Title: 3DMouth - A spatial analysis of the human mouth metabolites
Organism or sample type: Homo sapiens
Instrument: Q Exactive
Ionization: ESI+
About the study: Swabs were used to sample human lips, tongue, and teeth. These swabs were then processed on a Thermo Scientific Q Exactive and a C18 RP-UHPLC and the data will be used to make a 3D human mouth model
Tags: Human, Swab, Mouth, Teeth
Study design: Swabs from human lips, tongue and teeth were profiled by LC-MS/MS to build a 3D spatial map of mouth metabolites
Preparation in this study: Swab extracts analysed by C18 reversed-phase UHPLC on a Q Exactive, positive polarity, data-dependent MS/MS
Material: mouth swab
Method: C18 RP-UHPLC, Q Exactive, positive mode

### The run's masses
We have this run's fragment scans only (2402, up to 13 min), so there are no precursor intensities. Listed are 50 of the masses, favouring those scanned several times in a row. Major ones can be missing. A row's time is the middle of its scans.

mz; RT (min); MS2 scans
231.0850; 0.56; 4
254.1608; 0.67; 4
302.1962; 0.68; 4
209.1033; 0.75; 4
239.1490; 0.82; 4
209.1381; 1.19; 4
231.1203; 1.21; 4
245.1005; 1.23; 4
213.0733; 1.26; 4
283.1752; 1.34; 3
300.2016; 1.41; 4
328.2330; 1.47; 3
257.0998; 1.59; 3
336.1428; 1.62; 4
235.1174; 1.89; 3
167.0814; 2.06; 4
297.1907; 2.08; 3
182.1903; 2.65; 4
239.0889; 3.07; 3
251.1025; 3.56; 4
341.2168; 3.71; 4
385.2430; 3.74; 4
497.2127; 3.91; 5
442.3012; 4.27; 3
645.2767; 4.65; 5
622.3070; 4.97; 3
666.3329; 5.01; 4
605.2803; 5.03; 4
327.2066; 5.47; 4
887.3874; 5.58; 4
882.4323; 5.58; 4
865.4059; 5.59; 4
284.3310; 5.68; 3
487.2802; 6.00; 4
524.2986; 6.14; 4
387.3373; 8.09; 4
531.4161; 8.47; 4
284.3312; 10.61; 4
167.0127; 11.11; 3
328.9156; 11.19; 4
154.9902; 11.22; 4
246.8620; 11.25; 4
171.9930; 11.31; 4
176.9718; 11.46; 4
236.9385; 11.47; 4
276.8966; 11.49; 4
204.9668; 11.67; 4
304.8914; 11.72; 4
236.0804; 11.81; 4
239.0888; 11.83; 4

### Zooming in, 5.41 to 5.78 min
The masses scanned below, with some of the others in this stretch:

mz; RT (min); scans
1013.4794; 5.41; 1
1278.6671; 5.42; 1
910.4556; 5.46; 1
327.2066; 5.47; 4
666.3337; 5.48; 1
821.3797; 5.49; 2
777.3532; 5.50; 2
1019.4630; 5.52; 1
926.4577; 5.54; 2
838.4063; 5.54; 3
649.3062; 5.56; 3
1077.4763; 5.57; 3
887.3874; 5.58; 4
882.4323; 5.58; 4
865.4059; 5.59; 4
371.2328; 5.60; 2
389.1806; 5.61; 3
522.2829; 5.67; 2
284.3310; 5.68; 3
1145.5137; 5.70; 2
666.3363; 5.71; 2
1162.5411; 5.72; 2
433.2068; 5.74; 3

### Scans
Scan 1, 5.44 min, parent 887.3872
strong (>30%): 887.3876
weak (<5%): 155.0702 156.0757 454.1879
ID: Ion formula probably C40H64NaO20+. This scan alone may not settle the call.

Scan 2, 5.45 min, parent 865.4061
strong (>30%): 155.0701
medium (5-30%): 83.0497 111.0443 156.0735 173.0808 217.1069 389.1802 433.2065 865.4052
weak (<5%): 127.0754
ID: Ion formula probably C40H65O20+.
Peak assignments: 865.4052 C40H65O20+ (precursor); 217.1069 C10H17O5+; 127.0754 C7H11O2+; 111.0443 C6H7O2+; 83.0497 C5H7O+

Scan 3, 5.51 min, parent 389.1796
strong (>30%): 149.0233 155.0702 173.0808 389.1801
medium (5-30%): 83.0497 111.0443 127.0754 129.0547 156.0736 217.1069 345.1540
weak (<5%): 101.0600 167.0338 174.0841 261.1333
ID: Tentatively 1,4,7,14,17-pentaoxacyclotricosane-8,13,18,23-tetrone, O=C1CCCCC(=O)OCCOC(=O)CCCCC(=O)OCCOCCO1 (C18H28O9, [M+H]+).
Structure candidates for C18H28O9 [M+H]+, most likely first: 1,4,7,14,17-pentaoxacyclotricosane-8,13,18,23-tetrone, O=C1CCCCC(=O)OCCOC(=O)CCCCC(=O)OCCOCCO1 (0.65); something else (0.35)
Peak assignments: 389.1801 C18H29O9+ (precursor); 345.1540 C16H25O8+ (C2H4O lost); 217.1069 C10H17O5+; 149.0233 C8H5O3+; 129.0547 C6H9O3+; 127.0754 C7H11O2+; 111.0443 C6H7O2+; 83.0497 C5H7O+

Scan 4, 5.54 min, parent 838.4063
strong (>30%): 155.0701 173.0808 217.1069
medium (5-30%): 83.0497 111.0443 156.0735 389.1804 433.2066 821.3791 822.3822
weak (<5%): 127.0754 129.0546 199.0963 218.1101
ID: Ion C38H64NO19+, likely [M+NH4]+ of C38H60O19; structure open.
Peak assignments: 822.3822 C37H60NO19+ (CH4 lost); 821.3791 C38H61O19+ (NH3 lost); 217.1069 C10H17O5+; 127.0754 C7H11O2+; 111.0443 C6H7O2+; 83.0497 C5H7O+

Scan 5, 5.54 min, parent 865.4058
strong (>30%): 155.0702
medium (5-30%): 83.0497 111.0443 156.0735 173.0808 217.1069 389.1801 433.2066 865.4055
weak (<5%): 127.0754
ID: Ion formula probably C40H65O20+.
Peak assignments: 865.4055 C40H65O20+ (precursor); 217.1069 C10H17O5+; 127.0754 C7H11O2+; 111.0443 C6H7O2+; 83.0497 C5H7O+

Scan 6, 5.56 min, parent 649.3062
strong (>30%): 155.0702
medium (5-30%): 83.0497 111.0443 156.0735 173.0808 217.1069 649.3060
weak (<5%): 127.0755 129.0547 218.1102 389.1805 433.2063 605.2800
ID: Ion formula probably C30H49O15+.
Structure candidates for C30H48O15 [M+H]+, most likely first: O=C1CCCCC(=O)OCCOCCOC(=O)CCCCC(=O)OCCOCCOC(=O)CCCCC(=O)OCCOCCO1 (in silico) (0.22); something else (0.78)
Peak assignments: 649.3060 C30H49O15+ (precursor); 389.1805 C18H29O9+; 217.1069 C10H17O5+; 129.0547 C6H9O3+; 127.0755 C7H11O2+; 111.0443 C6H7O2+; 83.0497 C5H7O+

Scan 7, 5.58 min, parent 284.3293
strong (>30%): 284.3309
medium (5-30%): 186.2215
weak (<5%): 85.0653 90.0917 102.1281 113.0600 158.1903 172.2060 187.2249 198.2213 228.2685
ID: Ion formula probably C19H42N+.
Peak assignments: 284.3309 C19H42N+ (precursor); 228.2685 C15H34N+ (C4H8 lost); 198.2213 C13H28N+ (C6H14 lost); 186.2215 C12H28N+ (C7H14 lost); 172.2060 C11H26N+; 102.1281 C6H16N+

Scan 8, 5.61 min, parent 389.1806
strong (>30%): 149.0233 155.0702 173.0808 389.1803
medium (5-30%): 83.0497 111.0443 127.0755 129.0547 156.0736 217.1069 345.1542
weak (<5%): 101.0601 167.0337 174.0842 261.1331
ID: Tentatively 1,4,7,14,17-pentaoxacyclotricosane-8,13,18,23-tetrone, O=C1CCCCC(=O)OCCOC(=O)CCCCC(=O)OCCOCCO1 (C18H28O9, [M+H]+).
Structure candidates for C18H28O9 [M+H]+, most likely first: 1,4,7,14,17-pentaoxacyclotricosane-8,13,18,23-tetrone, O=C1CCCCC(=O)OCCOC(=O)CCCCC(=O)OCCOCCO1 (0.65); something else (0.35)
Peak assignments: 389.1803 C18H29O9+ (precursor); 345.1542 C16H25O8+ (C2H4O lost); 217.1069 C10H17O5+; 167.0337 C8H7O4+; 149.0233 C8H5O3+; 129.0547 C6H9O3+; 127.0755 C7H11O2+; 111.0443 C6H7O2+; 83.0497 C5H7O+

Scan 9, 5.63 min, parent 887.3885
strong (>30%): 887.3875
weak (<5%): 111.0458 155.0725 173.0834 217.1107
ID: Ion C40H64NaO20+, likely [M+Na]+ of C40H64O20; structure open. This ion alone may not settle the call.
Peak assignments: 887.3875 C40H64NaO20+ (precursor); 111.0458 C6H7O2+

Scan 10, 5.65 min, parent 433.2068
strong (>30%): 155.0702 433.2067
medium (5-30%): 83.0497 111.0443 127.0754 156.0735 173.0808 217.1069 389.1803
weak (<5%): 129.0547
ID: Tentatively 1,4,7,14,17,20-hexaoxacyclohexacosane-8,13,21,26-tetrone, O=C1CCCCC(=O)OCCOCCOC(=O)CCCCC(=O)OCCOCCO1 (C20H32O10, [M+H]+). Class: Carboxylic acids and derivatives.
Structure candidates for C20H32O10 [M+H]+, most likely first: 1,4,7,14,17,20-hexaoxacyclohexacosane-8,13,21,26-tetrone, O=C1CCCCC(=O)OCCOCCOC(=O)CCCCC(=O)OCCOCCO1 (0.67); something else (0.33)
Peak assignments: 433.2067 C20H33O10+ (precursor); 389.1803 C18H29O9+ (C2H4O lost); 217.1069 C10H17O5+; 127.0754 C7H11O2+; 111.0443 C6H7O2+; 83.0497 C5H7O+

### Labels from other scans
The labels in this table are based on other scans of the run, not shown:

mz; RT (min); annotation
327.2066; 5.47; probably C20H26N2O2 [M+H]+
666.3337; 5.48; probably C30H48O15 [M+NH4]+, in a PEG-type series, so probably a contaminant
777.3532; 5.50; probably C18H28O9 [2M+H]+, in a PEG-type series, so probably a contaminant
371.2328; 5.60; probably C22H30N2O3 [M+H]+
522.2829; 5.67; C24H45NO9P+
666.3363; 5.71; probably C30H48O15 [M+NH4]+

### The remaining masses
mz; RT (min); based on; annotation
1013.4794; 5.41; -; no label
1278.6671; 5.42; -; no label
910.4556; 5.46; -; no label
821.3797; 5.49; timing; probably [M+H]+ of the molecule that gives 838.4063 (C38H60O19), in a PEG-type series, so probably a contaminant
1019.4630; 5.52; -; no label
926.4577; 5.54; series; probably an ethoxylated polymer, in a series 44.026 Da apart in neutral mass
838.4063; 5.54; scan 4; probably C38H60O19 [M+NH4]+, in a PEG-type series, so probably a contaminant
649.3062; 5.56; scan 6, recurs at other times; tentatively C30H49O15+ (perhaps background, or a peak's tail)
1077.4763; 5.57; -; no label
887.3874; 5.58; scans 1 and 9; probably C40H64O20 [M+Na]+
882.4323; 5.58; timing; probably [M+NH4]+ of the molecule that gives 887.3874 (C40H64O20)
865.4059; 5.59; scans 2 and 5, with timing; probably [M+H]+ of the molecule that gives 887.3874 (C40H64O20)
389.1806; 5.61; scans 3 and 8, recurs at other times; tentatively 1,4,7,14,17-pentaoxacyclotricosane-8,13,18,23-tetrone, C18H28O9 [M+H]+, usually a lab contaminant (perhaps background, or a peak's tail)
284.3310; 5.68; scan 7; tentatively C19H42N+
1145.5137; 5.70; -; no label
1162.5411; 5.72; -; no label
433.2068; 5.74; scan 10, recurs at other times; tentatively 1,4,7,14,17,20-hexaoxacyclohexacosane-8,13,21,26-tetrone, C20H32O10 [M+H]+, usually a lab contaminant (perhaps background, or a peak's tail)

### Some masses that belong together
- At 5.54 min, 2 masses probably come from one molecule, C38H60O19, in a PEG-type series, so probably a contaminant: 838.4063 [M+NH4]+ and 821.3797 [M+H]+.
- At 5.58 min, 3 masses probably come from one molecule, C40H64O20: 887.3874 [M+Na]+, 865.4059 [M+H]+ and 882.4323 [M+NH4]+.